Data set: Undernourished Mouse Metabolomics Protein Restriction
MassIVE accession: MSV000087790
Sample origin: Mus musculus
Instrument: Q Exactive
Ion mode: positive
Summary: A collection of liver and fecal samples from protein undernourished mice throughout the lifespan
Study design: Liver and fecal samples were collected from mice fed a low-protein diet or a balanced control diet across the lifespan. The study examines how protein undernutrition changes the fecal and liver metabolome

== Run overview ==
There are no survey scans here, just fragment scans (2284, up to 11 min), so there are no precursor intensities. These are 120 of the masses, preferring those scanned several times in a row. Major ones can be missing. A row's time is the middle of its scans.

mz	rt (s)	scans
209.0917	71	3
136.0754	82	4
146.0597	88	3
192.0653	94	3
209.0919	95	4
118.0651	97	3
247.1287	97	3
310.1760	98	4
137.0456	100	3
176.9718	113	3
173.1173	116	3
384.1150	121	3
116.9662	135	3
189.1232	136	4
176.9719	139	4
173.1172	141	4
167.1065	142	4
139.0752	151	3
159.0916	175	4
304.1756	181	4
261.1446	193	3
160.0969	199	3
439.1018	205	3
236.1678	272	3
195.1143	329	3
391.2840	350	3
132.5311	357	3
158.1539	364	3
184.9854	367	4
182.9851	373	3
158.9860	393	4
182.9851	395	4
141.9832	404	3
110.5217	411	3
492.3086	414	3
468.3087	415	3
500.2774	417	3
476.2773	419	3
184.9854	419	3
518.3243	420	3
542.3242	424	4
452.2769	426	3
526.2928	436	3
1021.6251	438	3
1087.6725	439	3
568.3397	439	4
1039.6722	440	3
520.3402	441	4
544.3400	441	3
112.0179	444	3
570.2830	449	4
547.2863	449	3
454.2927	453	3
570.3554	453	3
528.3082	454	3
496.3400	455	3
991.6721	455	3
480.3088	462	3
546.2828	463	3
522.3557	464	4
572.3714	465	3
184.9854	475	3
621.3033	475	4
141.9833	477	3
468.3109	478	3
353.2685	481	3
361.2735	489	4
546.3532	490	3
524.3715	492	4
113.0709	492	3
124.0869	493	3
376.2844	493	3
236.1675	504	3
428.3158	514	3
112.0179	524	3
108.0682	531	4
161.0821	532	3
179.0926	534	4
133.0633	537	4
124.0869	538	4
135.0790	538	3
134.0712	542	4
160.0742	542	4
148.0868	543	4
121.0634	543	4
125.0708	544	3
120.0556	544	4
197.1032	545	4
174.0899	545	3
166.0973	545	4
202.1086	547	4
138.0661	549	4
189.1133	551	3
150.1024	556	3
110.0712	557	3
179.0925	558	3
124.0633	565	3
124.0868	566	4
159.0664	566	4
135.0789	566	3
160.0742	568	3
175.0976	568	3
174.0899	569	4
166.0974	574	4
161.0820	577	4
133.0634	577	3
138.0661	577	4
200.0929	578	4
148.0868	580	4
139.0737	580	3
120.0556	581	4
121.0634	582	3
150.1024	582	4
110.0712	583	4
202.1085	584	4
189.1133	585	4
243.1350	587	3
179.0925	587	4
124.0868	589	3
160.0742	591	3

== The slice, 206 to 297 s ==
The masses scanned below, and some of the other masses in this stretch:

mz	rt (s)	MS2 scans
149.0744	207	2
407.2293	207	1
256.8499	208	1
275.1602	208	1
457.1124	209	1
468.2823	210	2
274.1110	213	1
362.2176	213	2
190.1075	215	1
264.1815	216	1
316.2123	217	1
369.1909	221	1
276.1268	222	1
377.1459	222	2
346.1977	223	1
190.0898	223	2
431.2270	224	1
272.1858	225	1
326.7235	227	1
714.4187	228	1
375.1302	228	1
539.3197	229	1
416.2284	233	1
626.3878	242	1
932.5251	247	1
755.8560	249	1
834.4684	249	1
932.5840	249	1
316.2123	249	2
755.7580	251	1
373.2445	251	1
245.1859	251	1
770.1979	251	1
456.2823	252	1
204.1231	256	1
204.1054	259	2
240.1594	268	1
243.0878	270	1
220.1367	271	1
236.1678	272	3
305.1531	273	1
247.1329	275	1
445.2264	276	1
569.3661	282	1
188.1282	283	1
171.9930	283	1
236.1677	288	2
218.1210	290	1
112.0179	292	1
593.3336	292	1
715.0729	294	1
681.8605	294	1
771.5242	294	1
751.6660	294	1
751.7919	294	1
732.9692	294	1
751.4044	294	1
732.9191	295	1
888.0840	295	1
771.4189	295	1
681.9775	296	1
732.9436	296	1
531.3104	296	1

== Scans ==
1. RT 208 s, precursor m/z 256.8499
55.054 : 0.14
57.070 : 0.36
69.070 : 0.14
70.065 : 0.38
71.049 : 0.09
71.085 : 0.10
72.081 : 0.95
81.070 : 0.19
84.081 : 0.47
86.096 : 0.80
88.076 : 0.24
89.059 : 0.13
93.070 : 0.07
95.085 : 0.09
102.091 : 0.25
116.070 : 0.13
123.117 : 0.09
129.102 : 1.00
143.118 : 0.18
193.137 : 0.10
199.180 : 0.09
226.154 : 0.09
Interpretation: Fragments with one fitting formula: 55.054 C4H7+.

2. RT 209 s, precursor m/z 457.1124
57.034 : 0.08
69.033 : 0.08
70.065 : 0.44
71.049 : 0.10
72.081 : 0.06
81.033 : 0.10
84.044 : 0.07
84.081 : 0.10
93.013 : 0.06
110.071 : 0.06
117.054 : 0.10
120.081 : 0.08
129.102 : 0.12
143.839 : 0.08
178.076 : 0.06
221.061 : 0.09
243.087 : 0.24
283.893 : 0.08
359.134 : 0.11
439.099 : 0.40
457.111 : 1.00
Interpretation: [M+H]+ of C17H21N4O9P, probably flavin mononucleotide, Cc1cc2nc3c(O)nc(=O)nc-3n(CC(O)C(O)C(O)COP(=O)(O)O)c2cc1C. (p = 0.83). Class: Pteridines and derivatives.
Peak formulas, by exact mass:
- 457.111 = C17H22N4O9P+ precursor
- 439.099 = C17H20N4O8P+
- 359.134 = C17H19N4O5+
- 243.087 = C12H11N4O2+
- 178.076 = C14H10+•
- 129.102 = C6H13N2O+
- 120.081 = C8H10N+
- 117.054 = C5H9O3+
- 110.071 = C5H8N3+
- 84.081 = C5H10N+
- 84.044 = C4H6NO+
- 81.033 = C5H5O+
- 72.081 = C4H10N+
- 71.049 = C4H7O+
- 70.065 = C4H8N+
- 69.033 = C4H5O+
- 57.034 = C3H5O+
Ranked candidates for C17H21N4O9P [M+H]+:
- flavin mononucleotide, Cc1cc2nc3c(O)nc(=O)nc-3n(CC(O)C(O)C(O)COP(=O)(O)O)c2cc1C 0.83
- Cc1cc2nc3c(=O)[nH]c(=O)nc-3n(CC(O)C(OP(=O)(O)O)C(O)CO)c2cc1C 0.04
- something else 0.13

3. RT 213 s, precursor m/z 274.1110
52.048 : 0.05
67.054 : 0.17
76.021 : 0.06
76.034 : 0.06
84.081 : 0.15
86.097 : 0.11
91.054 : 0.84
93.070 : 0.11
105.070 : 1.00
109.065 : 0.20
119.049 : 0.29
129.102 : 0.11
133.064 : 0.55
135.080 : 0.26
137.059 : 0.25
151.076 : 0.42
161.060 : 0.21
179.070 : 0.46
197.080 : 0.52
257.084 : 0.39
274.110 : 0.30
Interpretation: Best ion formula, uncertain: C12H20NO4S+. (p = 0.80).
Peak formulas, by exact mass:
- 274.110 = C12H20NO4S+ precursor
- 257.084 = C12H17O4S+
- 197.080 = C10H13O4+
- 179.070 = C10H11O3+
- 161.060 = C10H9O2+
- 151.076 = C9H11O2+
- 137.059 = C8H9O2+
- 135.080 = C9H11O+
- 133.064 = C9H9O+
- 119.049 = C8H7O+
- 109.065 = C7H9O+
- 105.070 = C8H9+
- 93.070 = C7H9+
- 91.054 = C7H7+
- 67.054 = C5H7+

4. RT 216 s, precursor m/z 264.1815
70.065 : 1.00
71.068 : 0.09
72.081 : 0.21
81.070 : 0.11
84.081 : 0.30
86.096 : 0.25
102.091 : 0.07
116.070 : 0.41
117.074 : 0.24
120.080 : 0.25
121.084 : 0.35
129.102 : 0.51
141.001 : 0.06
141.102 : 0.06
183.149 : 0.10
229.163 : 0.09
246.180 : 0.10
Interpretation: Fragments with one fitting formula: 141.102 C7H13N2O+, 129.102 C6H13N2O+, 116.070 C5H10NO2+, 102.091 C5H12NO+, 86.096 C5H12N+, 84.081 C5H10N+, 72.081 C4H10N+, 70.065 C4H8N+.

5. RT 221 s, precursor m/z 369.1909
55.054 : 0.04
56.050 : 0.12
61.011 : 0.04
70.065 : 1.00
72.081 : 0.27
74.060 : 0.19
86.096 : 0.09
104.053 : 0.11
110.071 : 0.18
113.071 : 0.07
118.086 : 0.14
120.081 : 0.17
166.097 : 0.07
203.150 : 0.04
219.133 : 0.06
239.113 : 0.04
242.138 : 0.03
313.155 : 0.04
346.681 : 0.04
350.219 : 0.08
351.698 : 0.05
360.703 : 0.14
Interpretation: Fragments with one fitting formula: 166.097 C8H12N3O+, 120.081 C8H10N+, 118.086 C5H12NO2+, 113.071 C5H9N2O+, 110.071 C5H8N3+, 86.096 C5H12N+, 74.060 C3H8NO+, 72.081 C4H10N+, 70.065 C4H8N+, 56.050 C3H6N+.

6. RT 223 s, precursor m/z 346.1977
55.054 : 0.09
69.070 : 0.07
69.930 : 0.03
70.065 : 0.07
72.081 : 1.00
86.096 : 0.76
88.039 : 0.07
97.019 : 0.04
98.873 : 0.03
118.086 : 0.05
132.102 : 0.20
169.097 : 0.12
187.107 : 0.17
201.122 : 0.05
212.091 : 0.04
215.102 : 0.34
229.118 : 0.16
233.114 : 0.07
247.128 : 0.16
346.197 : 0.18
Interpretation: Tentatively Val-Asp-Ile, CCC(C)C(NC(=O)C(CC(=O)O)NC(=O)C(N)C(C)C)C(=O)O or a related isomer (C15H27N3O6, [M+H]+). (p = 0.52). Class: Polypeptides.
Peak formulas, by exact mass:
- 346.197 = C15H28N3O6+ precursor
- 247.128 = C10H19N2O5+
- 233.114 = C9H17N2O5+
- 229.118 = C10H17N2O4+
- 215.102 = C9H15N2O4+
- 201.122 = C9H17N2O3+
- 187.107 = C8H15N2O3+
- 169.097 = C8H13N2O2+
- 132.102 = C6H14NO2+
- 118.086 = C5H12NO2+
- 88.039 = C3H6NO2+
- 86.096 = C5H12N+
- 72.081 = C4H10N+
- 70.065 = C4H8N+
- 69.070 = C5H9+
- 55.054 = C4H7+
Ranked candidates for C15H27N3O6 [M+H]+:
- Val-Asp-Ile, CCC(C)C(NC(=O)C(CC(=O)O)NC(=O)C(N)C(C)C)C(=O)O 0.15
- Val-Asp-Leu, CC(C)CC(NC(=O)C(CC(=O)O)NC(=O)C(N)C(C)C)C(=O)O 0.06
- something else 0.79

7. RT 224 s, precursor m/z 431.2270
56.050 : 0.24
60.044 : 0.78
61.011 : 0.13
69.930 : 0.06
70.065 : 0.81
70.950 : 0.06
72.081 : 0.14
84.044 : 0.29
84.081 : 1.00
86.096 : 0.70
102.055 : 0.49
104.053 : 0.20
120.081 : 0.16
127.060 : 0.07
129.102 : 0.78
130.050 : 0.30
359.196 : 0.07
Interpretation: Fragments with one fitting formula: 130.050 C5H8NO3+, 129.102 C6H13N2O+, 120.081 C8H10N+, 102.055 C4H8NO2+, 86.096 C5H12N+, 84.081 C5H10N+, 84.044 C4H6NO+, 72.081 C4H10N+, 70.065 C4H8N+, 60.044 C2H6NO+, 56.050 C3H6N+.

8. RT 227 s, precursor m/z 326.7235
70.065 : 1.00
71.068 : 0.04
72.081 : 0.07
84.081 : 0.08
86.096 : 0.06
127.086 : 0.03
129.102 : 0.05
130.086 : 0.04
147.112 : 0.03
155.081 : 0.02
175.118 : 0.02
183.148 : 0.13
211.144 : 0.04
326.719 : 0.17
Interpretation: Fragments with one fitting formula: 86.096 C5H12N+, 84.081 C5H10N+, 72.081 C4H10N+, 70.065 C4H8N+.

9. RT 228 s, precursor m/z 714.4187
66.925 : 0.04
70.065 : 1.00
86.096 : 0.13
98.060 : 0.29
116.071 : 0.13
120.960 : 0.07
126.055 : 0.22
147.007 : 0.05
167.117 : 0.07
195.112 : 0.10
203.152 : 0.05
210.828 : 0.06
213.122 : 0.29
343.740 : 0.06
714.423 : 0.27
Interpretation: Fragments with one fitting formula: 167.117 C9H15N2O+, 126.055 C6H8NO2+, 116.071 C5H10NO2+, 98.060 C5H8NO+, 86.096 C5H12N+, 70.065 C4H8N+.

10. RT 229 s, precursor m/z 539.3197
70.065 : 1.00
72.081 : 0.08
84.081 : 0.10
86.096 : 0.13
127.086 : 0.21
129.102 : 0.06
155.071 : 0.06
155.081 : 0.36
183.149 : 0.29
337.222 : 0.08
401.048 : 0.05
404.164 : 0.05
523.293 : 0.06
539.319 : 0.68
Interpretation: Best ion formula, uncertain: C25H43N6O7+. (p = 0.62). Class: Polypeptides.
Peak formulas, by exact mass:
- 539.319 = C25H43N6O7+ precursor
- 337.222 = C16H33O7+
- 183.149 = C10H19N2O+
- 155.081 = C7H11N2O2+
- 155.071 = C8H11O3+
- 129.102 = C6H13N2O+
- 127.086 = C6H11N2O+
- 86.096 = C5H12N+
- 84.081 = C5H10N+
- 72.081 = C4H10N+
- 70.065 = C4H8N+

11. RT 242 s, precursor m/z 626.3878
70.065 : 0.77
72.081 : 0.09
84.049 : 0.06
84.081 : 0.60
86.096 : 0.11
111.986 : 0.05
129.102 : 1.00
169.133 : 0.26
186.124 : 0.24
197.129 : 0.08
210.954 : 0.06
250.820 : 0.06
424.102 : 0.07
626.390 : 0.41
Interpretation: Ion C29H52N7O8+, likely [M+H]+ of C29H51N7O8; structure open. (p = 0.72).
Peak formulas, by exact mass:
- 626.390 = C29H52N7O8+ precursor
- 197.129 = C10H17N2O2+
- 186.124 = C8H16N3O2+
- 169.133 = C9H17N2O+
- 129.102 = C6H13N2O+
- 86.096 = C5H12N+
- 84.081 = C5H10N+
- 72.081 = C4H10N+
- 70.065 = C4H8N+

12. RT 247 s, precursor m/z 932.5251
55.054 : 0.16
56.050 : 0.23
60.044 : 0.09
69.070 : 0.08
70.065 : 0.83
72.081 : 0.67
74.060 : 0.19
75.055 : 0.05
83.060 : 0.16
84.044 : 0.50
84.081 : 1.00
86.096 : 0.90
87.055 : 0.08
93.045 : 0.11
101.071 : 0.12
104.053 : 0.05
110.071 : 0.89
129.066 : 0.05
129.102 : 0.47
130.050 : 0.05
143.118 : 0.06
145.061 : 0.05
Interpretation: Fragments with one fitting formula: 143.118 C7H15N2O+, 130.050 C5H8NO3+, 129.102 C6H13N2O+, 129.066 C5H9N2O2+, 110.071 C5H8N3+, 101.071 C4H9N2O+, 93.045 C5H5N2+, 87.055 C3H7N2O+, 86.096 C5H12N+, 84.081 C5H10N+, 84.044 C4H6NO+, 83.060 C4H7N2+, 74.060 C3H8NO+, 72.081 C4H10N+, 70.065 C4H8N+, 69.070 C5H9+, 60.044 C2H6NO+, 56.050 C3H6N+, 55.054 C4H7+.

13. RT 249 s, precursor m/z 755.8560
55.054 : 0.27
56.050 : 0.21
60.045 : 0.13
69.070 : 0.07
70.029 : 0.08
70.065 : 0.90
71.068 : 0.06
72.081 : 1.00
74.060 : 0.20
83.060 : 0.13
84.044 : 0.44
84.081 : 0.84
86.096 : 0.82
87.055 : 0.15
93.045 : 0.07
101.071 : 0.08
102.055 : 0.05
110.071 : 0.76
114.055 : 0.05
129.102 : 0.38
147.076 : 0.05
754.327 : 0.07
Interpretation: Fragments with one fitting formula: 147.076 C5H11N2O3+, 129.102 C6H13N2O+, 114.055 C5H8NO2+, 110.071 C5H8N3+, 102.055 C4H8NO2+, 101.071 C4H9N2O+, 93.045 C5H5N2+, 87.055 C3H7N2O+, 86.096 C5H12N+, 84.081 C5H10N+, 84.044 C4H6NO+, 83.060 C4H7N2+, 74.060 C3H8NO+, 72.081 C4H10N+, 70.065 C4H8N+, 70.029 C3H4NO+, 69.070 C5H9+, 60.045 C2H6NO+, 56.050 C3H6N+, 55.054 C4H7+.

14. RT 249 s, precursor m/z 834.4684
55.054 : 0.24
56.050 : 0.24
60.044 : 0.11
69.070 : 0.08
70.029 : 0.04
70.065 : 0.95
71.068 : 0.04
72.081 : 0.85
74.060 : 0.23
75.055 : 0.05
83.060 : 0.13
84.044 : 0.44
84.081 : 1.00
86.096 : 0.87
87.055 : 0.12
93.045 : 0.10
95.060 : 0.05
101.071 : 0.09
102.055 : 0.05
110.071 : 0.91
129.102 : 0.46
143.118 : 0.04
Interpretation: Fragments with one fitting formula: 129.102 C6H13N2O+, 110.071 C5H8N3+, 101.071 C4H9N2O+, 95.060 C5H7N2+, 93.045 C5H5N2+, 87.055 C3H7N2O+, 86.096 C5H12N+, 84.081 C5H10N+, 84.044 C4H6NO+, 83.060 C4H7N2+, 75.055 C2H7N2O+, 74.060 C3H8NO+, 72.081 C4H10N+, 70.065 C4H8N+, 69.070 C5H9+, 60.044 C2H6NO+, 56.050 C3H6N+, 55.054 C4H7+.

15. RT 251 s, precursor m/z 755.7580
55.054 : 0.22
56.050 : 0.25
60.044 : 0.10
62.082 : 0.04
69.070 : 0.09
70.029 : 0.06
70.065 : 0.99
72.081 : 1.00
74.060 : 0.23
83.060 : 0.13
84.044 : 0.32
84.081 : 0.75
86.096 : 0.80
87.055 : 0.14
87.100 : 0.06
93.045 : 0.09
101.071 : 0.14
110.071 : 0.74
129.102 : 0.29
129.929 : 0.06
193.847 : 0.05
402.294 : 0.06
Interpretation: Fragments with one fitting formula: 129.102 C6H13N2O+, 110.071 C5H8N3+, 101.071 C4H9N2O+, 93.045 C5H5N2+, 87.055 C3H7N2O+, 86.096 C5H12N+, 84.081 C5H10N+, 84.044 C4H6NO+, 83.060 C4H7N2+, 74.060 C3H8NO+, 72.081 C4H10N+, 70.065 C4H8N+, 70.029 C3H4NO+, 69.070 C5H9+, 60.044 C2H6NO+, 56.050 C3H6N+, 55.054 C4H7+.

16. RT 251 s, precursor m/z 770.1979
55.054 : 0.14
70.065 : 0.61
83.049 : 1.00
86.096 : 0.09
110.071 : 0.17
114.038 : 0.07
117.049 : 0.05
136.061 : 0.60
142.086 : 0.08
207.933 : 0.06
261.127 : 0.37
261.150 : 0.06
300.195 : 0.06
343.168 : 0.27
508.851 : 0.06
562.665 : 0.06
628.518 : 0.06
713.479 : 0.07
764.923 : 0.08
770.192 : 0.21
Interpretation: Fragments with one fitting formula: 142.086 C7H12NO2+, 136.061 C5H6N5+, 110.071 C5H8N3+, 86.096 C5H12N+, 83.049 C5H7O+, 70.065 C4H8N+, 55.054 C4H7+.

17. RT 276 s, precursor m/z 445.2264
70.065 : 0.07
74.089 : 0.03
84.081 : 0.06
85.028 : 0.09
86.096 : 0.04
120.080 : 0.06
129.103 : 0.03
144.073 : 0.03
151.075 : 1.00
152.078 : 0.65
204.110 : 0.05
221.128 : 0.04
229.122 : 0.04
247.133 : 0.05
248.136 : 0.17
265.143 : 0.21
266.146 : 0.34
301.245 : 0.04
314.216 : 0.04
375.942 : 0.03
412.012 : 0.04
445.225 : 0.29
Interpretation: Ion C21H34NO9+, likely [M+NH4]+ of C21H30O9; structure open. What was isolated is the M+1 isotope of that ion. (p = 0.88)

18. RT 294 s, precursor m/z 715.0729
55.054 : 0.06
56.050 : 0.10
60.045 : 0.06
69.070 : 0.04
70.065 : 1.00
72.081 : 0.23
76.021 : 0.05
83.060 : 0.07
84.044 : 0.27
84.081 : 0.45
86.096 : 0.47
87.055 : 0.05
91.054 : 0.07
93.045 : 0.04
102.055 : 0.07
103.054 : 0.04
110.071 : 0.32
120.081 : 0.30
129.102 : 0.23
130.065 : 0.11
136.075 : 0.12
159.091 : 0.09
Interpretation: Fragments with one fitting formula: 159.091 C10H11N2+, 136.075 C8H10NO+, 130.065 C9H8N+, 129.102 C6H13N2O+, 120.081 C8H10N+, 110.071 C5H8N3+, 102.055 C4H8NO2+, 91.054 C7H7+, 86.096 C5H12N+, 84.081 C5H10N+, 84.044 C4H6NO+, 83.060 C4H7N2+, 72.081 C4H10N+, 70.065 C4H8N+, 60.045 C2H6NO+, 56.050 C3H6N+, 55.054 C4H7+.

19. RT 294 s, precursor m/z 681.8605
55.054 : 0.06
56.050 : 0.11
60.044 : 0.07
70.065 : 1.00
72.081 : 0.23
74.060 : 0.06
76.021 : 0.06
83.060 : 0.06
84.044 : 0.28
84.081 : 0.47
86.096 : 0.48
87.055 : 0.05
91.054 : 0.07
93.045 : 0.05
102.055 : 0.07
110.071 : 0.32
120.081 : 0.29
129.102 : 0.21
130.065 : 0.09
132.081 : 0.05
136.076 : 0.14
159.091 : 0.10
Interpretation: Fragments with one fitting formula: 159.091 C10H11N2+, 136.076 C8H10NO+, 132.081 C9H10N+, 130.065 C9H8N+, 129.102 C6H13N2O+, 120.081 C8H10N+, 110.071 C5H8N3+, 102.055 C4H8NO2+, 93.045 C5H5N2+, 91.054 C7H7+, 87.055 C3H7N2O+, 86.096 C5H12N+, 84.081 C5H10N+, 84.044 C4H6NO+, 83.060 C4H7N2+, 74.060 C3H8NO+, 72.081 C4H10N+, 70.065 C4H8N+, 60.044 C2H6NO+, 56.050 C3H6N+, 55.054 C4H7+.

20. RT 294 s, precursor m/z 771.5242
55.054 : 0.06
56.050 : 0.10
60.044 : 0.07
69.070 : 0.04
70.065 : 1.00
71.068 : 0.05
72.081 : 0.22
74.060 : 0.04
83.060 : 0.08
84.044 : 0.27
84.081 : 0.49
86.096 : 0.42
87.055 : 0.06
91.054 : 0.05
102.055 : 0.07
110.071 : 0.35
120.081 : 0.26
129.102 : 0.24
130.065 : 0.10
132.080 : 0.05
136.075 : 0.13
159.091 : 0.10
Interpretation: Fragments with one fitting formula: 159.091 C10H11N2+, 136.075 C8H10NO+, 130.065 C9H8N+, 129.102 C6H13N2O+, 120.081 C8H10N+, 110.071 C5H8N3+, 102.055 C4H8NO2+, 87.055 C3H7N2O+, 86.096 C5H12N+, 84.081 C5H10N+, 84.044 C4H6NO+, 83.060 C4H7N2+, 72.081 C4H10N+, 70.065 C4H8N+, 60.044 C2H6NO+, 56.050 C3H6N+, 55.054 C4H7+.

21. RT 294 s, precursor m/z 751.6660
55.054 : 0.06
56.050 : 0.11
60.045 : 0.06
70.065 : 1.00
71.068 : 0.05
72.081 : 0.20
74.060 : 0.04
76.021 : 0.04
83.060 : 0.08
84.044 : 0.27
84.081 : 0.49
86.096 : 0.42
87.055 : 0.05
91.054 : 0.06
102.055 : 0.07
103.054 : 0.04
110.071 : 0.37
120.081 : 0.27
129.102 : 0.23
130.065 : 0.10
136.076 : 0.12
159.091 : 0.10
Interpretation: Fragments with one fitting formula: 159.091 C10H11N2+, 136.076 C8H10NO+, 130.065 C9H8N+, 129.102 C6H13N2O+, 120.081 C8H10N+, 110.071 C5H8N3+, 102.055 C4H8NO2+, 91.054 C7H7+, 87.055 C3H7N2O+, 86.096 C5H12N+, 84.081 C5H10N+, 84.044 C4H6NO+, 83.060 C4H7N2+, 72.081 C4H10N+, 70.065 C4H8N+, 60.045 C2H6NO+, 56.050 C3H6N+, 55.054 C4H7+.

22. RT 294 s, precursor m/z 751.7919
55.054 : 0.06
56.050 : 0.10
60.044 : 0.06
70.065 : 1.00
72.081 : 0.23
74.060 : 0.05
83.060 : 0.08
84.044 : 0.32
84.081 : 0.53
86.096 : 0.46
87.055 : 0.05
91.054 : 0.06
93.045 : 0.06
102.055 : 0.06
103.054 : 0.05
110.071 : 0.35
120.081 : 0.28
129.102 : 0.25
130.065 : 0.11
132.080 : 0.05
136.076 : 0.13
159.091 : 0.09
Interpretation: Fragments with one fitting formula: 159.091 C10H11N2+, 136.076 C8H10NO+, 130.065 C9H8N+, 129.102 C6H13N2O+, 120.081 C8H10N+, 110.071 C5H8N3+, 102.055 C4H8NO2+, 93.045 C5H5N2+, 91.054 C7H7+, 86.096 C5H12N+, 84.081 C5H10N+, 84.044 C4H6NO+, 83.060 C4H7N2+, 72.081 C4H10N+, 70.065 C4H8N+, 60.044 C2H6NO+, 56.050 C3H6N+, 55.054 C4H7+.

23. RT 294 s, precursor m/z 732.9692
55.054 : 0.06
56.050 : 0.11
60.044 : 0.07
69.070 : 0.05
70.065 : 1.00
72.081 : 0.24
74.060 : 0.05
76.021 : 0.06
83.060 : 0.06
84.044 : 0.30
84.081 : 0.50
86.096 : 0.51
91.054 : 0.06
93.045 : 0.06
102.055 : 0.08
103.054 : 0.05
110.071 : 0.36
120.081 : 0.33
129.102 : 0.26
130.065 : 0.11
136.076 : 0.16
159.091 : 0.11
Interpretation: Fragments with one fitting formula: 159.091 C10H11N2+, 136.076 C8H10NO+, 130.065 C9H8N+, 129.102 C6H13N2O+, 120.081 C8H10N+, 110.071 C5H8N3+, 103.054 C8H7+, 102.055 C4H8NO2+, 93.045 C5H5N2+, 91.054 C7H7+, 86.096 C5H12N+, 84.081 C5H10N+, 84.044 C4H6NO+, 83.060 C4H7N2+, 74.060 C3H8NO+, 72.081 C4H10N+, 70.065 C4H8N+, 60.044 C2H6NO+, 56.050 C3H6N+, 55.054 C4H7+.

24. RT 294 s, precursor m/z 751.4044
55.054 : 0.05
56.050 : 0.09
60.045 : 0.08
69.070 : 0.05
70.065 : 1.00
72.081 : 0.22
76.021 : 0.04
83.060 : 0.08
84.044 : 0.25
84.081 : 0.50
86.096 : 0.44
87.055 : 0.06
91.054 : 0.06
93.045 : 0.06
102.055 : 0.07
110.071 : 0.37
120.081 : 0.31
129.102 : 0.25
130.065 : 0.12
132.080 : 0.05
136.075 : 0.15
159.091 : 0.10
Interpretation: Fragments with one fitting formula: 159.091 C10H11N2+, 136.075 C8H10NO+, 130.065 C9H8N+, 129.102 C6H13N2O+, 120.081 C8H10N+, 110.071 C5H8N3+, 102.055 C4H8NO2+, 93.045 C5H5N2+, 91.054 C7H7+, 87.055 C3H7N2O+, 86.096 C5H12N+, 84.081 C5H10N+, 84.044 C4H6NO+, 83.060 C4H7N2+, 72.081 C4H10N+, 70.065 C4H8N+, 60.045 C2H6NO+, 56.050 C3H6N+.

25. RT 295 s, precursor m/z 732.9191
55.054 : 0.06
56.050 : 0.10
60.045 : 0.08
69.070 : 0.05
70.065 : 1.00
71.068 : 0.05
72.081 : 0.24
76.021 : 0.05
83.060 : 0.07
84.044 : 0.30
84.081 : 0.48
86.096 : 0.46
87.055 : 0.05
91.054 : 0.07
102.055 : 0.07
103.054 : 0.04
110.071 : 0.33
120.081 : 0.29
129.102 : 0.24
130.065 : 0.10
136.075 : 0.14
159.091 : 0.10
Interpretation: Fragments with one fitting formula: 159.091 C10H11N2+, 136.075 C8H10NO+, 130.065 C9H8N+, 129.102 C6H13N2O+, 120.081 C8H10N+, 110.071 C5H8N3+, 102.055 C4H8NO2+, 91.054 C7H7+, 86.096 C5H12N+, 84.081 C5H10N+, 84.044 C4H6NO+, 83.060 C4H7N2+, 72.081 C4H10N+, 70.065 C4H8N+, 60.045 C2H6NO+, 56.050 C3H6N+, 55.054 C4H7+.

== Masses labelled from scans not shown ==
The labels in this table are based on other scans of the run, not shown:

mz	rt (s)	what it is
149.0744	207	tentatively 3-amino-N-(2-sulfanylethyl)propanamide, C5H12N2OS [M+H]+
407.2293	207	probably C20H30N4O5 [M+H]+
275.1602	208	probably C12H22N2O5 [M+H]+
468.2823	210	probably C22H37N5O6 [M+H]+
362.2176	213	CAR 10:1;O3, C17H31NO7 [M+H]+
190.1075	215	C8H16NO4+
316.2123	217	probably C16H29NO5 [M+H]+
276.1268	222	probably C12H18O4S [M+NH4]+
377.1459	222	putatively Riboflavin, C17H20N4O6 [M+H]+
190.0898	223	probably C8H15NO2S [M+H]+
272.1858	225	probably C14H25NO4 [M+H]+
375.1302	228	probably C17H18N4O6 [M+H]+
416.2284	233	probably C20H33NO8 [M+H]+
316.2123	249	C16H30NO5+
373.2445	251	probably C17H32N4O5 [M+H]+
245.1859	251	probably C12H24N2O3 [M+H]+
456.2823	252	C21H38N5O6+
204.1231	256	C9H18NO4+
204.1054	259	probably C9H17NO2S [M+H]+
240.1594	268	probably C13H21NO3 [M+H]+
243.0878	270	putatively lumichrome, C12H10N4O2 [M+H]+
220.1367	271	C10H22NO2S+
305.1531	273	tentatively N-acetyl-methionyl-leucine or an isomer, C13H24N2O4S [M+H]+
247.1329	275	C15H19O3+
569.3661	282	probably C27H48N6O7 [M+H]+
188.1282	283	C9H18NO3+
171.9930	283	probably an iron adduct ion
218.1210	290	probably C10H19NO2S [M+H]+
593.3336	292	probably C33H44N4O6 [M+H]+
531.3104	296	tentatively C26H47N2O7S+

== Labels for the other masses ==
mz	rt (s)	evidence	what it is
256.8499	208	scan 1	not assigned
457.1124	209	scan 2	likely flavin mononucleotide, C17H21N4O9P [M+H]+
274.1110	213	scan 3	tentatively C12H20NO4S+
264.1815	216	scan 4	not assigned
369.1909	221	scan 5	not assigned
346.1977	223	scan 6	tentatively Val-Asp-Ile or an isomer, C15H27N3O6 [M+H]+
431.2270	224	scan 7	not assigned
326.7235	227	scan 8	not assigned
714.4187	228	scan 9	not assigned
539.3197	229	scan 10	tentatively C25H43N6O7+
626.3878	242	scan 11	probably C29H51N7O8 [M+H]+
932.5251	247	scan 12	not assigned
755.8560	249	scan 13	not assigned
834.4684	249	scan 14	not assigned
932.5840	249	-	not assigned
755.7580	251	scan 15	not assigned
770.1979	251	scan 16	not assigned
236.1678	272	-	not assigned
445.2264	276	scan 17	perhaps an isotope peak of C21H34NO9+
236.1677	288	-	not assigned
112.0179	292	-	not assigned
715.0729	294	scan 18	not assigned
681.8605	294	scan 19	not assigned
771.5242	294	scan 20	not assigned
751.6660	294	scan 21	not assigned
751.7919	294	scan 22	not assigned
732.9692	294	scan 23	not assigned
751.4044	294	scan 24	not assigned
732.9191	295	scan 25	not assigned
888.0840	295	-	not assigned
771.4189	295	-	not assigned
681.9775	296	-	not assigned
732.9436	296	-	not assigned